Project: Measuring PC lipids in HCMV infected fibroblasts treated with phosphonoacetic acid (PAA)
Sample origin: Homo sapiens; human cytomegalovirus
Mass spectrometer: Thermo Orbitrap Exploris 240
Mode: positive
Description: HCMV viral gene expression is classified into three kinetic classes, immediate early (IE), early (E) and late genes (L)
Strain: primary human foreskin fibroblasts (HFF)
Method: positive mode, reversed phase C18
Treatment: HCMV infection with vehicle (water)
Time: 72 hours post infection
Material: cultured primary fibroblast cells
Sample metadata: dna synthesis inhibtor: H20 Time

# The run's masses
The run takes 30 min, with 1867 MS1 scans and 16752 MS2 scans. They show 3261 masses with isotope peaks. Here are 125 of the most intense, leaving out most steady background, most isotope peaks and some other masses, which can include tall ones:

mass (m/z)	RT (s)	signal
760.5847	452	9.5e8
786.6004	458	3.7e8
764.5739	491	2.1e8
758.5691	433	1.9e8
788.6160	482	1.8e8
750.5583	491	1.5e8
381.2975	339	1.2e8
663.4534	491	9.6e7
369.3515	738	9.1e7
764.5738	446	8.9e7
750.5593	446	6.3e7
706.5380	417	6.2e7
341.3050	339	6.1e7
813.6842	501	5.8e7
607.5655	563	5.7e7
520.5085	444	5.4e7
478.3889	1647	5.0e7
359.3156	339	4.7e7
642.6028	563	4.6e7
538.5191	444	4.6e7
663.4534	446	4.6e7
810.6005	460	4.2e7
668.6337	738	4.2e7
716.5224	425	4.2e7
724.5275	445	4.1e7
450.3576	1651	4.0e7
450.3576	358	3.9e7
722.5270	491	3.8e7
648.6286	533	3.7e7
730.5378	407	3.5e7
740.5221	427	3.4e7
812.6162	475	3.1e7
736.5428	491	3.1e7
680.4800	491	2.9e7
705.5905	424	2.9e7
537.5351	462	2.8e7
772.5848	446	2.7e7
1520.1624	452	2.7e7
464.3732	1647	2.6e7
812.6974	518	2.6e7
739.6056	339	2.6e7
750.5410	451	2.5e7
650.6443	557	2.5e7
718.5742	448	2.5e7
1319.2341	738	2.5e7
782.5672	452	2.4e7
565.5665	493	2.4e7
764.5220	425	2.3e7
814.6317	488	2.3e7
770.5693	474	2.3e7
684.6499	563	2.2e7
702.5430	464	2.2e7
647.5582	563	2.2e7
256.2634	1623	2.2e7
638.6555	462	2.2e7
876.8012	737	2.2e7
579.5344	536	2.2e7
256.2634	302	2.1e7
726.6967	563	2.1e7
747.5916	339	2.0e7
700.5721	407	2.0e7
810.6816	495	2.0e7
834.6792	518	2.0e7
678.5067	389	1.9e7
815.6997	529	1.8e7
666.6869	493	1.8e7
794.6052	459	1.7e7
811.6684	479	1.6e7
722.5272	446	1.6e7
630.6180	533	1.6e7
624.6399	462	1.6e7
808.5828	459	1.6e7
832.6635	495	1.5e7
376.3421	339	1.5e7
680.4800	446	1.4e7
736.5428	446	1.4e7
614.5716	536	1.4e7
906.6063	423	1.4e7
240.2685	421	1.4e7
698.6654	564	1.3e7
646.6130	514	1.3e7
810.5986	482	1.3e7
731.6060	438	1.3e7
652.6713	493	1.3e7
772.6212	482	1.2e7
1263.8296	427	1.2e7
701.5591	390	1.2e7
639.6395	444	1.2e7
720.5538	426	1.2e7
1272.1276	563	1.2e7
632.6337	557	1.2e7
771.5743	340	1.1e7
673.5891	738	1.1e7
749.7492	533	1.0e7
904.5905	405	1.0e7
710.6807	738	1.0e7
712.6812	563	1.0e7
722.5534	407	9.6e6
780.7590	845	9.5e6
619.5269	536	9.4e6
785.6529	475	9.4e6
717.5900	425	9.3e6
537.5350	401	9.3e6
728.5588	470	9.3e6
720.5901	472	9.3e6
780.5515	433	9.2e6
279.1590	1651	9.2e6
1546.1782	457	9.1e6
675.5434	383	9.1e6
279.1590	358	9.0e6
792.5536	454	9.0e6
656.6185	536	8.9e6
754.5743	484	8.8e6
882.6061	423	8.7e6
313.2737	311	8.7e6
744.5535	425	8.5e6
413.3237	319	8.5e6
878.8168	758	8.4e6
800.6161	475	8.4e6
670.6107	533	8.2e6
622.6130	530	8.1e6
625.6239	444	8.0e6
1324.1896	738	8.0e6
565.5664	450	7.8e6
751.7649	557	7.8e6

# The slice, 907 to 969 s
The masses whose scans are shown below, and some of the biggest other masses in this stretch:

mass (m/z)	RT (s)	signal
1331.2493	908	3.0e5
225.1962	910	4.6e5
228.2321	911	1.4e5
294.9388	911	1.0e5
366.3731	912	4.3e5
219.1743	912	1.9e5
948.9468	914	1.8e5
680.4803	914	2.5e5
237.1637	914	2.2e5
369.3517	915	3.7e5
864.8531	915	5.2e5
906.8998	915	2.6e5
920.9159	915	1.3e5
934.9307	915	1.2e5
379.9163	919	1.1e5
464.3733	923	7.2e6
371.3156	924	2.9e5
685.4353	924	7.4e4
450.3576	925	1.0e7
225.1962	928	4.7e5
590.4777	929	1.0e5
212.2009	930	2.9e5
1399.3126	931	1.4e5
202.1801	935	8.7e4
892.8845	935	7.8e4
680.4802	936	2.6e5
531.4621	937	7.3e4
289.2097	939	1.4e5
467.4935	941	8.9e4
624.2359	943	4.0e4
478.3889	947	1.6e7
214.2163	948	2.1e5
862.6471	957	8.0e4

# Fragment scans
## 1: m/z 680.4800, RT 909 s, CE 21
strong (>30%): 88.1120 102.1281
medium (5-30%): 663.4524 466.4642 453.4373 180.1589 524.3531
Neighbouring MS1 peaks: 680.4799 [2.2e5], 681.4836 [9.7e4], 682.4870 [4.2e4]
Composition C42H67NO4P+; not identified further. Another ion of the same compound would help confirm this.
Peak assignments:
  663.4524 = C42H64O4P+ (loss of NH3)

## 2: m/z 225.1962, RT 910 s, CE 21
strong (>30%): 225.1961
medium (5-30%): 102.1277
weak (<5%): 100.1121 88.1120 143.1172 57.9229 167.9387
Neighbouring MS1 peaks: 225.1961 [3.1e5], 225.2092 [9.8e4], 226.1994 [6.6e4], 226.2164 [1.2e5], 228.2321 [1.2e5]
[M+H]+ of C13H24N2O: Dicyclohexylurea, O=C(NC1CCCCC1)NC1CCCCC1. Class: Organic carbonic acids and derivatives.
Peak assignments:
  88.1120 = C5H14N+
  100.1121 = C6H14N+ from *NC1CCCCC1
  102.1277 = C6H16N+
  143.1172 = C7H15N2O+ from *NC(=O)NC1CCCCC1
  225.1961 = precursor
Possible structures for C13H24N2O [M+H]+ (probability):
  92% Dicyclohexylurea, O=C(NC1CCCCC1)NC1CCCCC1
  8% not listed

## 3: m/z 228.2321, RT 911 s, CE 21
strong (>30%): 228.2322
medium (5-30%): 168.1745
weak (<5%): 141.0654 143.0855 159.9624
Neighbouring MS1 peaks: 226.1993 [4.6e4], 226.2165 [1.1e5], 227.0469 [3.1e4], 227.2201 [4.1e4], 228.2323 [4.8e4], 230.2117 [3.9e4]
Likely formula C14H29NO ([M+H]+, ion C14H30NO+).
Peak assignments:
  168.1745 = C11H22N+ (loss of C3H8O)
  228.2322 = precursor

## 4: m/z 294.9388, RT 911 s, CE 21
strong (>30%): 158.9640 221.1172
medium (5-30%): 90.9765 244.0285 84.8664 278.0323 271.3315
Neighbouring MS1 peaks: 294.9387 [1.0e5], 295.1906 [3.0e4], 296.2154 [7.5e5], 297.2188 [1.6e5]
Reads as salt cluster ion.

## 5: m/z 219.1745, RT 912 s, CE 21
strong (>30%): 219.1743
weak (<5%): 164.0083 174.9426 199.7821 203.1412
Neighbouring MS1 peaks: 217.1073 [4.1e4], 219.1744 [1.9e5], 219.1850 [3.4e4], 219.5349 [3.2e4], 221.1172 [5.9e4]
Tentative composition C15H23O+. A better scan would help confirm this.

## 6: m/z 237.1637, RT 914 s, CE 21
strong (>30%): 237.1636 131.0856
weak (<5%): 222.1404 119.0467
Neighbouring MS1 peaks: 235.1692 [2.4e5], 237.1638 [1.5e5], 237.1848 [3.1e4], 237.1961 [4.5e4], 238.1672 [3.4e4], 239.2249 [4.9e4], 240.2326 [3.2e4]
Composition C18H21+; not identified further.
Peak assignments:
  131.0856 = C10H11+
  237.1636 = precursor

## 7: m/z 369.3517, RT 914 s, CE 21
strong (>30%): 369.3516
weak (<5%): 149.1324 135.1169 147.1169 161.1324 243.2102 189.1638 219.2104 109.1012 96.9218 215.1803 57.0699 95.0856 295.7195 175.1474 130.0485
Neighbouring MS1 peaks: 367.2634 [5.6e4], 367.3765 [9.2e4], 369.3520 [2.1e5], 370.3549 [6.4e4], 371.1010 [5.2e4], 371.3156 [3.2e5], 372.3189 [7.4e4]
Composition C27H45+; not identified further. Class: Steroids and steroid derivatives.
Peak assignments:
  57.0699 = C4H9+
  95.0856 = C7H11+
  109.1012 = C8H13+
  135.1169 = C10H15+
  147.1169 = C11H15+
  149.1324 = C11H17+
  161.1324 = C12H17+
  175.1474 = C13H19+
  189.1638 = C14H21+
  215.1803 = C16H23+
  219.2104 = C16H27+
  243.2102 = C18H27+
  369.3516 = precursor

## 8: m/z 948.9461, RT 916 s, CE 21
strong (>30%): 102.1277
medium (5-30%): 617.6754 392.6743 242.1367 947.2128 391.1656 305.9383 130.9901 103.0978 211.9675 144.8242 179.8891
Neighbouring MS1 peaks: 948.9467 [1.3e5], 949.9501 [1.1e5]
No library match. No confident formula.

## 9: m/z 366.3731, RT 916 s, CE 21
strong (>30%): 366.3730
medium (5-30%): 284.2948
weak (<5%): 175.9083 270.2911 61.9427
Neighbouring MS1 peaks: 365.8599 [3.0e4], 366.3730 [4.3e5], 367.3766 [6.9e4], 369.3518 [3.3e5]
Composition C24H48NO+; not identified further.
Peak assignments:
  284.2948 = C18H38NO+ (loss of C6H10)
  366.3730 = precursor

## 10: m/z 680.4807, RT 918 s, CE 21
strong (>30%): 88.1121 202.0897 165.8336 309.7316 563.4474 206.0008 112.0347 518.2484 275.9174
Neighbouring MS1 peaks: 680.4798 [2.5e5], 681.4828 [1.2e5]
Composition C42H67NO4P+; not identified further. Another ion of the same compound would help confirm this.
Peak assignments:
  206.0008 = C9H5NO3P+

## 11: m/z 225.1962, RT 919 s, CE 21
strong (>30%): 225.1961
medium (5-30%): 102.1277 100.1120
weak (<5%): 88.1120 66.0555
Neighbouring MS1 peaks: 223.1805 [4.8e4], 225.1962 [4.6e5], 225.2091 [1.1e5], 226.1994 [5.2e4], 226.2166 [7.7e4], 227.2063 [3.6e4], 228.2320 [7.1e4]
[M+H]+ of C13H24N2O: Dicyclohexylurea, O=C(NC1CCCCC1)NC1CCCCC1. Class: Organic carbonic acids and derivatives.
Peak assignments:
  88.1120 = C5H14N+
  100.1120 = C6H14N+ from *NC1CCCCC1
  102.1277 = C6H16N+
  225.1961 = precursor
Possible structures for C13H24N2O [M+H]+ (probability):
  92% Dicyclohexylurea, O=C(NC1CCCCC1)NC1CCCCC1
  8% not listed

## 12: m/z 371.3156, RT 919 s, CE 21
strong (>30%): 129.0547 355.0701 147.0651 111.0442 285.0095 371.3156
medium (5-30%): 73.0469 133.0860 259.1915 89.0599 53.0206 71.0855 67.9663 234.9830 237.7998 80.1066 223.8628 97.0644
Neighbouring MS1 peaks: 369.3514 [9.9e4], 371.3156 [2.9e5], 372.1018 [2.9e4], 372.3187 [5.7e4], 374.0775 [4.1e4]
Likely Di(2-ethylhexyl) adipate, CCCCC(CC)COC(=O)CCCCC(=O)OCC(CC)CCCC (C22H42O4, [M+H]+). Class: Fatty Acyls.
Peak assignments:
  71.0855 = C5H11+
  97.0644 = C6H9O+
  111.0442 = C6H7O2+
  129.0547 = C6H9O3+
  147.0651 = C6H11O4+
  371.3156 = precursor
Possible structures for C22H42O4 [M+H]+ (probability):
  87% Di(2-ethylhexyl) adipate, CCCCC(CC)COC(=O)CCCCC(=O)OCC(CC)CCCC
  3% Dioctyl adipate, CCCCCCCCOC(=O)CCCCC(=O)OCCCCCCCC
  10% not listed

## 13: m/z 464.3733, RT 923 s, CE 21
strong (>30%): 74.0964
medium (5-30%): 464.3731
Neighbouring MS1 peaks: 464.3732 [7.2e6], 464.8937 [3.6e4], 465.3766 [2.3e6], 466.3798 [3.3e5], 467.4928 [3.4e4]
Tentative composition C28H50NO4+.
Peak assignments:
  74.0964 = C4H12N+
  464.3731 = precursor

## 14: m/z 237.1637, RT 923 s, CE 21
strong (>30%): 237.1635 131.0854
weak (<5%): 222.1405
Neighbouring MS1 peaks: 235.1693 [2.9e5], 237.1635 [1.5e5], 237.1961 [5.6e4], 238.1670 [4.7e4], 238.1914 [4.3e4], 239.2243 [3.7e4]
Composition C18H21+; not identified further.
Peak assignments:
  131.0854 = C10H11+
  237.1635 = precursor

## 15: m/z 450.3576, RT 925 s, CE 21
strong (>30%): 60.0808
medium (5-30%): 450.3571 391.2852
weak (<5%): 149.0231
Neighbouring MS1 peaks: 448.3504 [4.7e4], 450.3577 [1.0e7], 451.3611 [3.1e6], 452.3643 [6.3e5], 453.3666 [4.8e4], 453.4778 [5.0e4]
Composition C27H48NO4+; not identified further.
Peak assignments:
  60.0808 = C3H10N+
  149.0231 = C8H5O3+
  391.2852 = C24H39O4+ (loss of C3H9N)
  450.3571 = precursor

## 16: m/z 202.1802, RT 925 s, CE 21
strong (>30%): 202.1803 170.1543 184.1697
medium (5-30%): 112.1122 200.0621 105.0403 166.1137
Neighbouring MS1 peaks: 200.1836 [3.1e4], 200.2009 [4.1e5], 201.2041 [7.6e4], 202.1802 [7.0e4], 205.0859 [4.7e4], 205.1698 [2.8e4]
Likely formula C11H23NO2 ([M+H]+, ion C11H24NO2+).
Peak assignments:
  112.1122 = C7H14N+ (loss of C4H10O2)
  170.1543 = C10H20NO+ (loss of CH4O)
  184.1697 = C11H22NO+ (loss of H2O)
  202.1803 = precursor
Possible structures for C11H23NO2 [M+H]+ (probability):
  11% 11-aminoundecanoicacid, NCCCCCCCCCCC(=O)O
  89% not listed

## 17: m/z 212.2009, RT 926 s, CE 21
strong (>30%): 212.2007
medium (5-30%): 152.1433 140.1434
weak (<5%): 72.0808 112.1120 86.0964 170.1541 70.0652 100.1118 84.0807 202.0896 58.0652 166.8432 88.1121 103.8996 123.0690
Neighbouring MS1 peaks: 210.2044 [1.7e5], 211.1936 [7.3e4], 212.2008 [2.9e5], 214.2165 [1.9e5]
Composition C13H26NO+; not identified further.
Peak assignments:
  58.0652 = C3H8N+
  70.0652 = C4H8N+
  72.0808 = C4H10N+
  84.0807 = C5H10N+
  86.0964 = C5H12N+
  88.1121 = C5H14N+
  100.1118 = C6H14N+
  112.1120 = C7H14N+
  140.1434 = C9H18N+ (loss of C4H8O)
  152.1433 = C10H18N+ (loss of C3H8O)
  170.1541 = C10H20NO+ (loss of C3H6)
  212.2007 = precursor

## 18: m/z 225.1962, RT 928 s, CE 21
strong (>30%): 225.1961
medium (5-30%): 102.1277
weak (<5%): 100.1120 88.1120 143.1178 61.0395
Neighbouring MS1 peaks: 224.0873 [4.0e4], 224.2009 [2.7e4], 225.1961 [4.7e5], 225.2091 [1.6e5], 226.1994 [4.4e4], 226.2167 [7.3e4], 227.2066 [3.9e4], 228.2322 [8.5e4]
[M+H]+ of C13H24N2O: Dicyclohexylurea, O=C(NC1CCCCC1)NC1CCCCC1. Class: Organic carbonic acids and derivatives.
Peak assignments:
  88.1120 = C5H14N+
  100.1120 = C6H14N+ from *NC1CCCCC1
  102.1277 = C6H16N+
  143.1178 = C7H15N2O+ from *NC(=O)NC1CCCCC1
  225.1961 = precursor
Possible structures for C13H24N2O [M+H]+ (probability):
  92% Dicyclohexylurea, O=C(NC1CCCCC1)NC1CCCCC1
  8% not listed

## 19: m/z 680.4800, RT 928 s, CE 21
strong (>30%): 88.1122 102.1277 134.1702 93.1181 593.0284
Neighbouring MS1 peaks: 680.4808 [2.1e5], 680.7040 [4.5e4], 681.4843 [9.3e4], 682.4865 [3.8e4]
Composition C42H67NO4P+; not identified further. Another ion of the same compound would help confirm this.

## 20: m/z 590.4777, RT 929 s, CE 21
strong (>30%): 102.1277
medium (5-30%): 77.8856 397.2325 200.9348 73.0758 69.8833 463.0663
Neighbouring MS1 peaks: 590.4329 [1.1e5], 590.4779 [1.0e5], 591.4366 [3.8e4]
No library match. No confident formula. The spectrum may be mixed.

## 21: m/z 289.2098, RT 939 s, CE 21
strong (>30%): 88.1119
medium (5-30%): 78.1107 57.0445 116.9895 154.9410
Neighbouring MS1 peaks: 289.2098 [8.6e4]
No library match. No confident formula.

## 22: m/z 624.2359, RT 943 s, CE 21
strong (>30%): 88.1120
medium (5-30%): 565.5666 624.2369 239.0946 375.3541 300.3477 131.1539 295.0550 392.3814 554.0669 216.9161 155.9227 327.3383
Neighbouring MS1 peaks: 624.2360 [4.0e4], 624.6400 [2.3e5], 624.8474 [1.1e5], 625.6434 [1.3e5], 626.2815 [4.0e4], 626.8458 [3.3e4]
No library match. No confident formula. The spectrum may be mixed.

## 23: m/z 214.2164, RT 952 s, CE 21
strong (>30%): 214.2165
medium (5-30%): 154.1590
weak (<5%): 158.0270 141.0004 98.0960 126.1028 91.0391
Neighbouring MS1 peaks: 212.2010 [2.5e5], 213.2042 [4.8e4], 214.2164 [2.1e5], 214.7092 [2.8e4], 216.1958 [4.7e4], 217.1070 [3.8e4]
Likely formula C13H27NO ([M+H]+, ion C13H28NO+).
Peak assignments:
  98.0960 = C6H12N+
  154.1590 = C10H20N+ (loss of C3H8O)
  214.2165 = precursor

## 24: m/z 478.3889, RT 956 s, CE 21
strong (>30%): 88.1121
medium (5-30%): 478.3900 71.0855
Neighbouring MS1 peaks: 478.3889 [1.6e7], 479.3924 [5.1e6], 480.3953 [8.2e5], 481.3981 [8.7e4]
Tentative composition C29H52NO4+. Class: Steroids and steroid derivatives.
Peak assignments:
  71.0855 = C5H11+
  88.1121 = C5H14N+
  478.3900 = precursor

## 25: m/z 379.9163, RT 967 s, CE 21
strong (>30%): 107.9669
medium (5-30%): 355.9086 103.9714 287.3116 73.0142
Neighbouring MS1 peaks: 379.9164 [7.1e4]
Reads as inorganic or metal-containing ion.

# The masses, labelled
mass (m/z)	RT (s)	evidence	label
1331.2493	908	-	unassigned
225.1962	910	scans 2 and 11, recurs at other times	Dicyclohexylurea, C13H24N2O [M+H]+, usually a lab contaminant (perhaps background, or a peak's tail)
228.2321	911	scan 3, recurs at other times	probably C14H29NO [M+H]+ (perhaps background, or a peak's tail)
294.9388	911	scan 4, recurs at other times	probably a salt cluster ion (perhaps background, or a peak's tail)
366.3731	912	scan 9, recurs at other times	C24H48NO+ (perhaps background, or a peak's tail)
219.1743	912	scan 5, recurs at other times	tentatively C15H23O+ (perhaps background, or a peak's tail)
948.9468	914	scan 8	unassigned
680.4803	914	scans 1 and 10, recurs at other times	probably C42H67NO4P+ (perhaps background, or a peak's tail)
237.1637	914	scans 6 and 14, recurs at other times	C18H21+ (perhaps background, or a peak's tail)
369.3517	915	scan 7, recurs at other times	C27H45+ (perhaps background, or a peak's tail)
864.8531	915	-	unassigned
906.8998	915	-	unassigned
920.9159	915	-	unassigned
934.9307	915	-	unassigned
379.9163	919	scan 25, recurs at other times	probably an inorganic or metal-containing ion (perhaps background, or a peak's tail)
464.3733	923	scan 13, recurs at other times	tentatively C28H50NO4+ (perhaps background, or a peak's tail)
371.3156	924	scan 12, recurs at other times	likely Di(2-ethylhexyl) adipate, C22H42O4 [M+H]+, usually a lab contaminant (perhaps background, or a peak's tail)
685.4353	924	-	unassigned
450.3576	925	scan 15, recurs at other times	C27H48NO4+ (perhaps background, or a peak's tail)
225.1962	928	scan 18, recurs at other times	Dicyclohexylurea, C13H24N2O [M+H]+, usually a lab contaminant (perhaps background, or a peak's tail)
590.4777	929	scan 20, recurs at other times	unassigned (perhaps background, or a peak's tail)
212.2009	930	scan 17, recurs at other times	C13H26NO+ (perhaps background, or a peak's tail)
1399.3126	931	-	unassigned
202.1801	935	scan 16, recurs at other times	probably C11H23NO2 [M+H]+ (perhaps background, or a peak's tail)
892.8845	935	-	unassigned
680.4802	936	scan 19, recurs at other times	probably C42H67NO4P+ (perhaps background, or a peak's tail)
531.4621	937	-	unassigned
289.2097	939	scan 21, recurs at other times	unassigned (perhaps background, or a peak's tail)
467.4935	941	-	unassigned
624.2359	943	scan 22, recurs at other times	unassigned (perhaps background, or a peak's tail)
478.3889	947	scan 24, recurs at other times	tentatively C29H52NO4+ (perhaps background, or a peak's tail)
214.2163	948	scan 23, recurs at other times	probably C13H27NO [M+H]+ (perhaps background, or a peak's tail)
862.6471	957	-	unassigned